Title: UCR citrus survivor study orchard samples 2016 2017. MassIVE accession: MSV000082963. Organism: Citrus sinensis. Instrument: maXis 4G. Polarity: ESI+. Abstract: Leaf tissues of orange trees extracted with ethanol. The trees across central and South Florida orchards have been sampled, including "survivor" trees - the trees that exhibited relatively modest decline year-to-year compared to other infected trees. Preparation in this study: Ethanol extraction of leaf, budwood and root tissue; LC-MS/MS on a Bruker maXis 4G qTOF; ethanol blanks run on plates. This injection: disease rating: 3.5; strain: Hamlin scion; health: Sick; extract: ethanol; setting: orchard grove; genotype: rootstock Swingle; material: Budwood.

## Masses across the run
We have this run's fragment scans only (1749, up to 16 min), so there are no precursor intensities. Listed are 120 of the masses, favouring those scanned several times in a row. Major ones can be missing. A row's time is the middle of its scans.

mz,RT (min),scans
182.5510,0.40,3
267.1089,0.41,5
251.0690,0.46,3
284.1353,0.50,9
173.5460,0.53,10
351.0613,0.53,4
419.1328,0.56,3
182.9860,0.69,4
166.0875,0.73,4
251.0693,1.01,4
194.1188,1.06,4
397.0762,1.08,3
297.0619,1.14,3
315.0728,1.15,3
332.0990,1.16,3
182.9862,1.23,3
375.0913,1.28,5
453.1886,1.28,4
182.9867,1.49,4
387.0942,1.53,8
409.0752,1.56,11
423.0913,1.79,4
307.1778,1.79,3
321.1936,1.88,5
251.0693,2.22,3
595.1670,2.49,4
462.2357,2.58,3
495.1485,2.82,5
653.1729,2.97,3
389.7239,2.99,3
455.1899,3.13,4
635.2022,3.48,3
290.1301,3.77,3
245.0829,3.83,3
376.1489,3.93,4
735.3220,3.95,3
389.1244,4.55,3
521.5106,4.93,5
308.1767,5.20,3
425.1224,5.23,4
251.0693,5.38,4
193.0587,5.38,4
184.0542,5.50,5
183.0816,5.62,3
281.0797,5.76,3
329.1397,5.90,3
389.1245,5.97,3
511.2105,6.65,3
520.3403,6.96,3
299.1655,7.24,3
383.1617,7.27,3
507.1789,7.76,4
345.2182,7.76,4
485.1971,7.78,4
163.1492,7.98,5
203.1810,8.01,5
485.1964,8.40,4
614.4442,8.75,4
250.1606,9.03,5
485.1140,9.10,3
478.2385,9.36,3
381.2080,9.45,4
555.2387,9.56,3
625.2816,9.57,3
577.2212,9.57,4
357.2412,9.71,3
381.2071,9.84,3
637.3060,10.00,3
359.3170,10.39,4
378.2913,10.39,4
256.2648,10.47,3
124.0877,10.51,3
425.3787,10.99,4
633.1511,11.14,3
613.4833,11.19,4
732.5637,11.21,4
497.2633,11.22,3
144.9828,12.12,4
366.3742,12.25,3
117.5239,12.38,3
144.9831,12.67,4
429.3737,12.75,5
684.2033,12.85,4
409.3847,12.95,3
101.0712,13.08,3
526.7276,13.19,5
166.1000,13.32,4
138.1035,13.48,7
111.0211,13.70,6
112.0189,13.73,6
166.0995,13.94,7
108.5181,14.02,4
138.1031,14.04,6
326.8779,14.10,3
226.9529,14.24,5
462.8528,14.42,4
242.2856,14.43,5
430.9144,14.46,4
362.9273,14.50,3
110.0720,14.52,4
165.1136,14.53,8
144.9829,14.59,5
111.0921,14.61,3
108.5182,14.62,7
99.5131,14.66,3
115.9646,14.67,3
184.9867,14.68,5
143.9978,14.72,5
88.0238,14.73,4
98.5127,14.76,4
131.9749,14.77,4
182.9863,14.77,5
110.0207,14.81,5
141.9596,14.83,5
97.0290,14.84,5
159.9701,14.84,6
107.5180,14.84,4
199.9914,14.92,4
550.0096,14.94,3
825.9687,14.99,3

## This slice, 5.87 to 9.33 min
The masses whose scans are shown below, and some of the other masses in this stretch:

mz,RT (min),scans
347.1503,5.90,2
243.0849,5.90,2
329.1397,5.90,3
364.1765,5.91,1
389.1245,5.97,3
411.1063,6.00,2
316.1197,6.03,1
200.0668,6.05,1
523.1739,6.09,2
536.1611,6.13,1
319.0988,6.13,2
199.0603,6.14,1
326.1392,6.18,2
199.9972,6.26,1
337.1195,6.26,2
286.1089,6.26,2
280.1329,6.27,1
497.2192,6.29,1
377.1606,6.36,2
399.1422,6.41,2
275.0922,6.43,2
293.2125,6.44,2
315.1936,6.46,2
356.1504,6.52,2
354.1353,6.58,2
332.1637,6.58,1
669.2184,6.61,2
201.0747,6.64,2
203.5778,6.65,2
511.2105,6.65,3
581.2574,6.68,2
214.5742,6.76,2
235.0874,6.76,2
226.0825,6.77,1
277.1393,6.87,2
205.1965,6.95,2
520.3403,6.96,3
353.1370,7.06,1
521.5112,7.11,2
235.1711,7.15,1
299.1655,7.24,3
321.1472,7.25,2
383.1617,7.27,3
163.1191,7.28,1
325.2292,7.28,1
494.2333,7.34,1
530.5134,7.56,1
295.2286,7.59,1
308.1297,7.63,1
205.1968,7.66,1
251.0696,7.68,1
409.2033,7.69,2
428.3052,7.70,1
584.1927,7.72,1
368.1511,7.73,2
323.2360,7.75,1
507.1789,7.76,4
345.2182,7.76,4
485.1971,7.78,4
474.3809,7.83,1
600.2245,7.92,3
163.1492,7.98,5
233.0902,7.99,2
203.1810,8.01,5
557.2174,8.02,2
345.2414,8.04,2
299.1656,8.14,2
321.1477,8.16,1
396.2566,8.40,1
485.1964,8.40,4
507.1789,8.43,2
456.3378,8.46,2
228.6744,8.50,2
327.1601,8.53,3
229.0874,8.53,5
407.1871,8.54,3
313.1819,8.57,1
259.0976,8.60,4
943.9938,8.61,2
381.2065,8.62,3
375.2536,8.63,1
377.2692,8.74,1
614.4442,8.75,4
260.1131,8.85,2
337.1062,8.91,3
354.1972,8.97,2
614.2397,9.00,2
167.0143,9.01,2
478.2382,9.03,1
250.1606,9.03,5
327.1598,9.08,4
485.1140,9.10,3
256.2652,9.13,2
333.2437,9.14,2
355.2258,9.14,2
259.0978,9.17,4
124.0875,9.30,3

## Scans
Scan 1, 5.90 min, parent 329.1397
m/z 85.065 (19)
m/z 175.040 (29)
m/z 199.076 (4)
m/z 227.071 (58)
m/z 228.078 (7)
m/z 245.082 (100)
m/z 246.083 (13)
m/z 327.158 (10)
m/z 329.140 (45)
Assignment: Composition C19H21O5+; not identified further. Class: Coumarins and derivatives.
Chance of each structure for C19H22O6 [M+H-H2O]+:
CC(C)CC(=O)OC1C(O)c2c(ccc3ccc(=O)oc23)OC1(C)C (0.13)
other (0.87)
Peak formulas, by exact mass:
m/z 329.140 C19H21O5+ (precursor)
m/z 245.082 C14H13O4+
m/z 227.071 C14H11O3+
m/z 199.076 C13H11O2+
m/z 175.040 C10H7O3+
m/z 85.065 C5H9O+

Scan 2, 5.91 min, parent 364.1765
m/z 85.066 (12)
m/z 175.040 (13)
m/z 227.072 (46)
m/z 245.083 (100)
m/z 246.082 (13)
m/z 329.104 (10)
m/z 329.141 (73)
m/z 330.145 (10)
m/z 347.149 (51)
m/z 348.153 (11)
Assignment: Composition C19H26NO6+; not identified further.
Peak formulas, by exact mass:
m/z 347.149 C19H23O6+
m/z 175.040 C10H7O3+
m/z 85.066 C5H9O+

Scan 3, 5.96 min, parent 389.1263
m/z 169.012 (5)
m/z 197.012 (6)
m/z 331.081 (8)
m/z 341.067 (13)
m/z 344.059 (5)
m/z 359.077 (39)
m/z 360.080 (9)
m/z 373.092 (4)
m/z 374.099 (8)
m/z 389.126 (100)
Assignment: Level 3: C20H20O8 | [M+H]+ | 5-Demethylnobiletin or isomer | O(C)c1ccc(-c2cc(=O)c3c(O)c(OC)c(OC)c(OC)c3o2)cc1OC.
Peak formulas, by exact mass:
m/z 389.126 C20H21O8+ (precursor)
m/z 373.092 C19H17O8+
m/z 359.077 C18H15O8+
m/z 341.067 C18H13O7+
m/z 331.081 C17H15O7+
m/z 169.012 C7H5O5+

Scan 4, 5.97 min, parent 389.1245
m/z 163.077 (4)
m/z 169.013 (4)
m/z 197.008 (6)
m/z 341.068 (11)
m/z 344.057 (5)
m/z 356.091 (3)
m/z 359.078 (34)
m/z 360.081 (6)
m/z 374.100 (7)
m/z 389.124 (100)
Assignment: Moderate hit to 5-Demethylnobiletin, COc1ccc(-c2cc(=O)c3c(O)c(OC)c(OC)c(OC)c3o2)cc1OC; C20H20O8 as [M+H]+. The formula is firmer than the structure.
Peak formulas, by exact mass:
m/z 389.124 C20H21O8+ (precursor)
m/z 359.078 C18H15O8+
m/z 341.068 C18H13O7+
m/z 197.008 C8H5O6+
m/z 169.013 C7H5O5+

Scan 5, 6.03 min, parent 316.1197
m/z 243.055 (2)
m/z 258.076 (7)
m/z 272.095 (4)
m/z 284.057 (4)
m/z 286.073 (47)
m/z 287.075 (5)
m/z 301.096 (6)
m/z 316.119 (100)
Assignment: C17H18NO5+; most likely C17H17NO5 as [M+H]+. No structure assigned.
Peak formulas, by exact mass:
m/z 316.119 C17H18NO5+ (precursor)
m/z 286.073 C15H12NO5+
m/z 258.076 C14H12NO4+

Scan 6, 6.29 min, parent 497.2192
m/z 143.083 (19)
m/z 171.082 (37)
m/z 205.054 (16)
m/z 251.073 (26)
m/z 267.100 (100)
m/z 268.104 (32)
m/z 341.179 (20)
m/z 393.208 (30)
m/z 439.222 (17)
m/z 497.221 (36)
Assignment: Ion formula probably C28H33O8+. This scan alone may not settle the call.

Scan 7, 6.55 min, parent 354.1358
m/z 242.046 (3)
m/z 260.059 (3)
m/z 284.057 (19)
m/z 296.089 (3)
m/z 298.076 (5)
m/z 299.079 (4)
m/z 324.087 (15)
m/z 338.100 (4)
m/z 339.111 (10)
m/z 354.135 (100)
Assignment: Composition C20H20NO5+; not identified further.
Peak formulas, by exact mass:
m/z 354.135 C20H20NO5+ (precursor)
m/z 338.100 C19H16NO5+
m/z 324.087 C18H14NO5+
m/z 296.089 C17H14NO4+
m/z 284.057 C15H10NO5+
m/z 242.046 C13H8NO4+

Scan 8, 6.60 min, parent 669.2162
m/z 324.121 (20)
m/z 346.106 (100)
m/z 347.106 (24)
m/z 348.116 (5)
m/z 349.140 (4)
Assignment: Composition C38H34N2NaO8+; not identified further.

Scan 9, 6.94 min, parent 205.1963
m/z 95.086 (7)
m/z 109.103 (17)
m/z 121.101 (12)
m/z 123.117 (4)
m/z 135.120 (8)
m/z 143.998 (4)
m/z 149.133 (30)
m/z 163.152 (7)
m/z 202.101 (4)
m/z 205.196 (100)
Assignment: Composition C15H25+; not identified further.
Peak formulas, by exact mass:
m/z 205.196 C15H25+ (precursor)
m/z 149.133 C11H17+
m/z 123.117 C9H15+
m/z 121.101 C9H13+
m/z 95.086 C7H11+

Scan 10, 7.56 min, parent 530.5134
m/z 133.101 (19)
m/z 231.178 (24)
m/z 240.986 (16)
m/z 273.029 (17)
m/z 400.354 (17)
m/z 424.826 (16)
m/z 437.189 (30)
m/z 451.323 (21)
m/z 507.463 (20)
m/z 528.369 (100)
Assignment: Fragments with one fitting formula: 133.101 C10H13+.

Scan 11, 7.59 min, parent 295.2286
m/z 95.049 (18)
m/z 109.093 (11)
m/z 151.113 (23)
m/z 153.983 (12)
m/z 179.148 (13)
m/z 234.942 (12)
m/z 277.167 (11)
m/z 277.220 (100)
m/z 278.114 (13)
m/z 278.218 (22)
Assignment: Ion formula probably C18H31O3+.

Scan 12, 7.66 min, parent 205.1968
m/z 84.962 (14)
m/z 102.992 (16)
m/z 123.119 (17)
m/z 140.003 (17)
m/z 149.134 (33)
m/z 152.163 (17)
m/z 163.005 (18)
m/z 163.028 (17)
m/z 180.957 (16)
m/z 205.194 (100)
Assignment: Composition C15H25+; not identified further. This scan alone may not settle the call. Some main peaks are unassigned, so the spectrum may be mixed.

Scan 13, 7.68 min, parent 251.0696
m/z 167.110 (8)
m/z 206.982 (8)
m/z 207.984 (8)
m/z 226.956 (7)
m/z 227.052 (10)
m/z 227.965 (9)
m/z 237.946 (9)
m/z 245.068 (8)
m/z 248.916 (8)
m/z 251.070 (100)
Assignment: Ion formula probably C14H12NaO3+. Another ion of the same compound would help confirm this.

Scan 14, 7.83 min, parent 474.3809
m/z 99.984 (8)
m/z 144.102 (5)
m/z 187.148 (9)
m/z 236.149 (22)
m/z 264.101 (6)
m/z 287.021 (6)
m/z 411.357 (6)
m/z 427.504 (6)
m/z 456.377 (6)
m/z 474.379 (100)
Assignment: Lipid: LDGTS 16:0 (C26H51NO6, [M+H]+).
Peak formulas, by exact mass:
m/z 474.379 C26H52NO6+ (precursor)
m/z 236.149 C10H22NO5+
m/z 187.148 C14H19+
m/z 144.102 C7H14NO2+

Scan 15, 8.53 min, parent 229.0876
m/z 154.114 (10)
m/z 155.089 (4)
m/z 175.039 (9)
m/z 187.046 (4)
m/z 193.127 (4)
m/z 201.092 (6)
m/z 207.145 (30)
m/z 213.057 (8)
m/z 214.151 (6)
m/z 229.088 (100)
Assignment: Composition C14H13O3+; not identified further. This scan alone may not settle the call.

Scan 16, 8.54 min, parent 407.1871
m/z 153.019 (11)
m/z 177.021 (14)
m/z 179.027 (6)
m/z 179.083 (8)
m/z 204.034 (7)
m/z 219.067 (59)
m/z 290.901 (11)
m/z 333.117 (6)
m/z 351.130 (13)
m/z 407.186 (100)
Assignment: Ion formula probably C25H27O5+. This scan alone may not settle the call.

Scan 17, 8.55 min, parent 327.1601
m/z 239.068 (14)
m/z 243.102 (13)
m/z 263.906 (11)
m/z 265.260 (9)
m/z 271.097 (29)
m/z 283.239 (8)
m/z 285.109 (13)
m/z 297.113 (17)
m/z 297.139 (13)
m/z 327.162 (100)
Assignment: Ion formula probably C20H23O4+.

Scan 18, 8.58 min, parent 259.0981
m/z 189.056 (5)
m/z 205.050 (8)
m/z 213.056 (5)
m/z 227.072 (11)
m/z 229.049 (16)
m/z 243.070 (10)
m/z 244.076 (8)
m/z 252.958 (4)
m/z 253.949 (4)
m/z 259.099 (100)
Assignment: Ion formula probably C15H15O4+.

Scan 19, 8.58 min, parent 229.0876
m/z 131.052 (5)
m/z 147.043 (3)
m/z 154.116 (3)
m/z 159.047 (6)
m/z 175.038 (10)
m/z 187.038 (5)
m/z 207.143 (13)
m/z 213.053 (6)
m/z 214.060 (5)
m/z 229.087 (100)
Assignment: Composition C14H13O3+; not identified further. This scan alone may not settle the call.

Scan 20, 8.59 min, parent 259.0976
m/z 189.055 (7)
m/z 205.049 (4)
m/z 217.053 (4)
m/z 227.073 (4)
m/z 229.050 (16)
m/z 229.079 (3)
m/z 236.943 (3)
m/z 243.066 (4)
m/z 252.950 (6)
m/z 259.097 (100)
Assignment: Ion formula probably C15H15O4+.

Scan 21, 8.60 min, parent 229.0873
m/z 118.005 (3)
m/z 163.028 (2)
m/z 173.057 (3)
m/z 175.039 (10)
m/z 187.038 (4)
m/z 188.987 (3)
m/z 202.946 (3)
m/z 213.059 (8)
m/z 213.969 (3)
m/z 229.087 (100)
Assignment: Composition C14H13O3+; not identified further. This scan alone may not settle the call.

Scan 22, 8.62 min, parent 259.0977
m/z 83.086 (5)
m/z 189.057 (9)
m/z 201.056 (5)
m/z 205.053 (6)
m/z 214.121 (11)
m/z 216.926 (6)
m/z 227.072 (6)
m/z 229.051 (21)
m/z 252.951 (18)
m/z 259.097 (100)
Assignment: Ion formula probably C15H15O4+.

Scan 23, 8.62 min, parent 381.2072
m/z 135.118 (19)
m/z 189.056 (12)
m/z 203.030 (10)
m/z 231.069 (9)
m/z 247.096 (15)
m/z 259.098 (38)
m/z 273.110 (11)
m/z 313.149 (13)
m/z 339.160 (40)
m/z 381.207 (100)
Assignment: Ion formula probably C24H29O4+. This scan alone may not settle the call.

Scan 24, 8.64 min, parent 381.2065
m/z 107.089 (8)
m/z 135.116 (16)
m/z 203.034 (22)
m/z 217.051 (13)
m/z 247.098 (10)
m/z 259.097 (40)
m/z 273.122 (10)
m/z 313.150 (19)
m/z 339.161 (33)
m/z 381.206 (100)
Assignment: C24H29O4+; most likely C24H28O4 as [M+H]+. No structure assigned. This scan alone may not settle the call.
Chance of each structure for C24H28O4 [M+H]+:
Ponfolin, C=CC(C)(C)Oc1c2c(c(C(C)(C)C=C)c3oc(=O)ccc13)OC(C)(C)C=C2 (0.39)
Clausarin, C=CC(C)(C)c1cc2c(O)c3c(c(C(C)(C)C=C)c2oc1=O)OC(C)(C)C=C3 (0.05)
other (0.56)
Peak formulas, by exact mass:
m/z 381.206 C24H29O4+ (precursor)
m/z 339.161 C21H23O4+
m/z 259.097 C15H15O4+
m/z 247.098 C14H15O4+
m/z 217.051 C12H9O4+
m/z 203.034 C11H7O4+
m/z 135.116 C10H15+

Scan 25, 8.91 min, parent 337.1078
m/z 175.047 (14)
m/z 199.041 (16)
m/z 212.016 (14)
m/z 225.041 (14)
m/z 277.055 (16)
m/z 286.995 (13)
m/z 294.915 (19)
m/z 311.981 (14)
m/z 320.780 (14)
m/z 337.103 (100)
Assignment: Ion formula probably C18H18NaO5+. This scan alone may not settle the call.

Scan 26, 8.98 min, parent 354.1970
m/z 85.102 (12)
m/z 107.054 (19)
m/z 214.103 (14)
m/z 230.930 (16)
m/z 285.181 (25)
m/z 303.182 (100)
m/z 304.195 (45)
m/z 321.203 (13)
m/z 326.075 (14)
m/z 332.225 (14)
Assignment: Fragments with one fitting formula: 85.102 C6H13+.

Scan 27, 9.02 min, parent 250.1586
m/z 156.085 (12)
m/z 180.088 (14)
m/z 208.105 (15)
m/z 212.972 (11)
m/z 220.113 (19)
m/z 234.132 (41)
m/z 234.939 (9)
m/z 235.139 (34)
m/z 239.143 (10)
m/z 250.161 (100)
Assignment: Ion formula probably C18H20N+. Some main peaks are unassigned, so the spectrum may be mixed.

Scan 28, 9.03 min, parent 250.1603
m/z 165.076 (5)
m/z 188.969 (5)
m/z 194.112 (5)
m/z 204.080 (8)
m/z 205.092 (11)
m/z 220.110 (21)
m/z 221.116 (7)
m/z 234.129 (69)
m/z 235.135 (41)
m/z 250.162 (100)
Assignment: Candidate ion formulas, none certain: C18H20N+ 0.86. The first would be C18H19N as [M+H]+. Under C18H20N+: peaks explained: 234.129 C17H16N+, 220.110 C16H14N+.

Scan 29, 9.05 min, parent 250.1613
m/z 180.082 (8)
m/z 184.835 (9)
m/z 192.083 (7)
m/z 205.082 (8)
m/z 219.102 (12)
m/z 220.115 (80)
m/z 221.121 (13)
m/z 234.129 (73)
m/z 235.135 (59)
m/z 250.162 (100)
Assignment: No annotation.

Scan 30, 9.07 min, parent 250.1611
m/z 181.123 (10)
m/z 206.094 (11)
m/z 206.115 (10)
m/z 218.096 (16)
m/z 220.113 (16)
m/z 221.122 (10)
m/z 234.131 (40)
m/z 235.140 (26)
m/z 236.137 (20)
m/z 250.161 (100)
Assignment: Composition C18H20N+; not identified further. This scan alone may not settle the call. Some main peaks are unassigned, so the spectrum may be mixed.

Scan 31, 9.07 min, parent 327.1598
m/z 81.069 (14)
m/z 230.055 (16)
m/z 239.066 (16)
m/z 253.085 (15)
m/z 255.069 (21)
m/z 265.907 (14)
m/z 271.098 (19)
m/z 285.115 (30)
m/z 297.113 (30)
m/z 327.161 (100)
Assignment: C20H23O4+; most likely C20H22O4 as [M+H]+. No structure assigned. Some main peaks are unassigned, so the spectrum may be mixed.

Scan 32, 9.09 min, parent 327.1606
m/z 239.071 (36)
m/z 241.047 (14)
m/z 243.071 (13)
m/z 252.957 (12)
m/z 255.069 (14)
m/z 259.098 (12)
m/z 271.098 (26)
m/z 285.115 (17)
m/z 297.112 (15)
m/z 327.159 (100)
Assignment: Ion formula probably C20H23O4+.

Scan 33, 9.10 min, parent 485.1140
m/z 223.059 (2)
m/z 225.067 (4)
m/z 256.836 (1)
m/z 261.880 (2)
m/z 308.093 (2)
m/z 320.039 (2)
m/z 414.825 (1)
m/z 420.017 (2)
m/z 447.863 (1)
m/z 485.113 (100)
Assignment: Ion formula probably C23H21F3N2NaO3S+. Another ion of the same compound would help confirm this.

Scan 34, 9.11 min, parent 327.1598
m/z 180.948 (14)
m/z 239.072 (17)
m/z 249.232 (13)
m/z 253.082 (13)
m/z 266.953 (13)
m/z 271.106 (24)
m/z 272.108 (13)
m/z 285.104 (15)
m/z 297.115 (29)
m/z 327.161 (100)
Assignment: Composition C20H23O4+; not identified further. This scan alone may not settle the call. Some main peaks are unassigned, so the spectrum may be mixed.

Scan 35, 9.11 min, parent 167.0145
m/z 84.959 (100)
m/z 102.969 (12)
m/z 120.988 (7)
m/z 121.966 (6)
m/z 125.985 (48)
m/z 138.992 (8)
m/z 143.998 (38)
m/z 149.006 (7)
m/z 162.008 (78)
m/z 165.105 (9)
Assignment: Reads as manganese adduct ion (MnC6H10NO+).

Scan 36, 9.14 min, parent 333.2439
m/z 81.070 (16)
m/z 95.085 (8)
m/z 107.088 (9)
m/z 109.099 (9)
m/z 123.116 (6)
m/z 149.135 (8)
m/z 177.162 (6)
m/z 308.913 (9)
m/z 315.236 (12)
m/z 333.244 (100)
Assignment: Ion formula probably C21H33O3+.

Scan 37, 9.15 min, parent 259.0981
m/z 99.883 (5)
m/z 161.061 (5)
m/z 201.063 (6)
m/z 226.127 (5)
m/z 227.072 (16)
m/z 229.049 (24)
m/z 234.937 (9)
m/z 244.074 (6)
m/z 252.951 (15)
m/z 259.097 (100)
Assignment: Composition C15H15O4+; not identified further. This scan alone may not settle the call.

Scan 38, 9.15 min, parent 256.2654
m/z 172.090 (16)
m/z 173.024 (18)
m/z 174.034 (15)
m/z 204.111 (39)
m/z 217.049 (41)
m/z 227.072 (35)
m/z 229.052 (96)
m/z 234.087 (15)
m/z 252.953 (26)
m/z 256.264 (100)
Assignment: Ion formula probably C16H34NO+. This scan alone may not settle the call. Some main peaks are unassigned, so the spectrum may be mixed.

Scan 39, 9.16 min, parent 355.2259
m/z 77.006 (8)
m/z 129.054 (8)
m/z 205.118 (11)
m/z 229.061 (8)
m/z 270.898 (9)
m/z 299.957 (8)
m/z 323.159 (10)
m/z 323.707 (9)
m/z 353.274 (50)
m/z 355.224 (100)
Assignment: Composition C21H32NaO3+; not identified further. Another ion of the same compound would help confirm this.

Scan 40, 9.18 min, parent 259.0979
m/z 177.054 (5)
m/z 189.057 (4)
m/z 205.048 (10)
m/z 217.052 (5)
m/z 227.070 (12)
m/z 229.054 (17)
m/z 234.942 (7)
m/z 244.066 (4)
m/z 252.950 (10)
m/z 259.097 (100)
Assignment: Composition C15H15O4+; not identified further. This scan alone may not settle the call.

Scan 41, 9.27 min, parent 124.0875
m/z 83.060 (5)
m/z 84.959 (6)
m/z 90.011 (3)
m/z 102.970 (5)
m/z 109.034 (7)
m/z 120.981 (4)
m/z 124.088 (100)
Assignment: Ion formula probably C6H10N3+. This scan alone may not settle the call.

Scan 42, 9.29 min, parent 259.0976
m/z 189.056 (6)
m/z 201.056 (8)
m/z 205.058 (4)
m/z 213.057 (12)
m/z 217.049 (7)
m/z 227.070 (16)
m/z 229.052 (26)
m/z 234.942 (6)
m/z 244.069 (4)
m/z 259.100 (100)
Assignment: Mass differences fit CH4O to 227.070.

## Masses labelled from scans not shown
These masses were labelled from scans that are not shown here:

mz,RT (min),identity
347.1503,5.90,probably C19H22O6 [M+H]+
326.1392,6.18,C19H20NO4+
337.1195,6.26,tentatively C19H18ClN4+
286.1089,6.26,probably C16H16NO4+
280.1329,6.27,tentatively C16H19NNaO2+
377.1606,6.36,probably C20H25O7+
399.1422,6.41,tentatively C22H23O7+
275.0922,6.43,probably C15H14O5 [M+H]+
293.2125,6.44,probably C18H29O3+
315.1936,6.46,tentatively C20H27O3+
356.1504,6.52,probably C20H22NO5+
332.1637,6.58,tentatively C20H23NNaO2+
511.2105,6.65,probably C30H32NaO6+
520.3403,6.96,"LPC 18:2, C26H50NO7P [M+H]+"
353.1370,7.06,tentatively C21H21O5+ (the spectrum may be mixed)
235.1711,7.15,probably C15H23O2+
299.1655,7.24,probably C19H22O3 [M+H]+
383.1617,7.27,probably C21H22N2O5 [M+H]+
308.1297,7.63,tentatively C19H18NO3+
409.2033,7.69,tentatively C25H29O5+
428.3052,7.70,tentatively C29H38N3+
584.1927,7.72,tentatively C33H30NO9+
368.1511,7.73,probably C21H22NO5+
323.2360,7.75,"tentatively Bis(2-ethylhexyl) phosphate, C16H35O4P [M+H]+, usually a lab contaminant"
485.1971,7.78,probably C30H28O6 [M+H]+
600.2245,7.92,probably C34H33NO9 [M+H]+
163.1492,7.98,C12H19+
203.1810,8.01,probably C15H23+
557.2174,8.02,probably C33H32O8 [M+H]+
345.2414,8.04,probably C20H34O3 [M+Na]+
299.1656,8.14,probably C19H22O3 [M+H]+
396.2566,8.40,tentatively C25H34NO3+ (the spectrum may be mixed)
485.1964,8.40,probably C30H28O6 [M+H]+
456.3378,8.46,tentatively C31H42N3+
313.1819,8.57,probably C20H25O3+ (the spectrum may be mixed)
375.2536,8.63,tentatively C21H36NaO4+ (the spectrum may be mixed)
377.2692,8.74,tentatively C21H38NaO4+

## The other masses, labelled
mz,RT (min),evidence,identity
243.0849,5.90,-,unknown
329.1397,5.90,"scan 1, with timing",probably [M+H-H2O]+ of the molecule that gives 347.1503 (C19H22O6)
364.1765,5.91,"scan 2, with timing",probably [M+NH4]+ of the molecule that gives 347.1503 (C19H22O6)
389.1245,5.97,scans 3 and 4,"tentatively 5-Demethylnobiletin or an isomer, C20H20O8 [M+H]+"
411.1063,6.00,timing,probably [M+Na]+ of the molecule that gives 389.1245 (tentatively 5-Demethylnobiletin or an isomer)
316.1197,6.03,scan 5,probably C17H17NO5 [M+H]+
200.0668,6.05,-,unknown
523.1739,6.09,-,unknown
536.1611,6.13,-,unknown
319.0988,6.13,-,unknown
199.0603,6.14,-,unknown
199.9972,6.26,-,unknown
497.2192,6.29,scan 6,tentatively C28H33O8+
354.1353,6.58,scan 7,C20H20NO5+
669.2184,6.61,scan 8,C38H34N2NaO8+
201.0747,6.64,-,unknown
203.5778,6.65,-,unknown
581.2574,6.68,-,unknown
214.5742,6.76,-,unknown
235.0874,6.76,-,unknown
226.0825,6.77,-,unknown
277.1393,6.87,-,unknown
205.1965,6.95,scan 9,C15H25+
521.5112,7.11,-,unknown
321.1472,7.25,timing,probably [M+Na]+ of the molecule that gives 299.1655 (C19H22O3)
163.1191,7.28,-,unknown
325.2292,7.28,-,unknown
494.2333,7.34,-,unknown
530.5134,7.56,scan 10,unknown
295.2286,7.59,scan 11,tentatively C18H31O3+
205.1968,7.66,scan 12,probably C15H25+ (the spectrum may be mixed)
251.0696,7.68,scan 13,tentatively C14H12NaO3+
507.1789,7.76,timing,probably [M+Na]+ of the molecule that gives 485.1971 (C30H28O6)
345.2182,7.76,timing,"probably [M+Na]+ of the molecule that gives 323.2360 (tentatively Bis(2-ethylhexyl) phosphate), usually a lab contaminant"
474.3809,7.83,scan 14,"LDGTS 16:0, C26H51NO6 [M+H]+"
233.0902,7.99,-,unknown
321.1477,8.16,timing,probably [M+Na]+ of the molecule that gives 299.1656 (C19H22O3)
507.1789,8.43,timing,probably [M+Na]+ of the molecule that gives 485.1964 (C30H28O6)
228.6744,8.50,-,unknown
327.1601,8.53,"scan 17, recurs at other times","tentatively C20H23O4+ (perhaps background, or a peak's tail)"
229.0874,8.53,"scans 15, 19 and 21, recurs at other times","probably C14H13O3+ (perhaps background, or a peak's tail)"
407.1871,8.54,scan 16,tentatively C25H27O5+
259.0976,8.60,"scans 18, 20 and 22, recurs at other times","tentatively C15H15O4+ (perhaps background, or a peak's tail)"
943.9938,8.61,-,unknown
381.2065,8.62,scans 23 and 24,probably C24H28O4 [M+H]+
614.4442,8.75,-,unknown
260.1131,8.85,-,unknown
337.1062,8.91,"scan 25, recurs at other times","tentatively C18H18NaO5+ (perhaps background, or a peak's tail)"
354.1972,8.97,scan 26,unknown
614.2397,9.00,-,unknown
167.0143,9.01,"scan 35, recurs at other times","probably a manganese adduct ion (perhaps background, or a peak's tail)"
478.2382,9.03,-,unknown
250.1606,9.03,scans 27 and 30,tentatively C18H20N+ (the spectrum may be mixed)
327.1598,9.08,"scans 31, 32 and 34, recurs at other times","probably C20H22O4 [M+H]+ (the spectrum may be mixed) (perhaps background, or a peak's tail)"
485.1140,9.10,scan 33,tentatively C23H21F3N2NaO3S+
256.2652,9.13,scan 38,tentatively C16H34NO+ (the spectrum may be mixed)
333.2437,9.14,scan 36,tentatively C21H33O3+
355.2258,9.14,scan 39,probably C21H32NaO3+
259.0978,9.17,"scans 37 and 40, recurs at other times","probably C15H15O4+ (perhaps background, or a peak's tail)"
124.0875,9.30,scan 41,tentatively C6H10N3+

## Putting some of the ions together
- At 5.90 min, 3 masses probably come from one molecule, C19H22O6: 347.1503 [M+H]+, 364.1765 [M+NH4]+ and 329.1397 [M+H-H2O]+.
- At 5.97 min, 2 masses probably come from one molecule, tentatively 5-Demethylnobiletin or an isomer (C20H20O8): 389.1245 [M+H]+ and 411.1063 [M+Na]+.
- At 7.24 min, 2 masses probably come from one molecule, C19H22O3: 299.1655 [M+H]+ and 321.1472 [M+Na]+.
- At 7.75 min, 2 masses probably come from one molecule, tentatively Bis(2-ethylhexyl) phosphate (C16H35O4P), usually a lab contaminant: 323.2360 [M+H]+ and 345.2182 [M+Na]+.
- At 7.78 min, 2 masses probably come from one molecule, C30H28O6: 485.1971 [M+H]+ and 507.1789 [M+Na]+.
- At 8.14 min, 2 masses probably come from one molecule, C19H22O3: 299.1656 [M+H]+ and 321.1477 [M+Na]+.
- At 8.40 min, 2 masses probably come from one molecule, C30H28O6: 485.1964 [M+H]+ and 507.1789 [M+Na]+.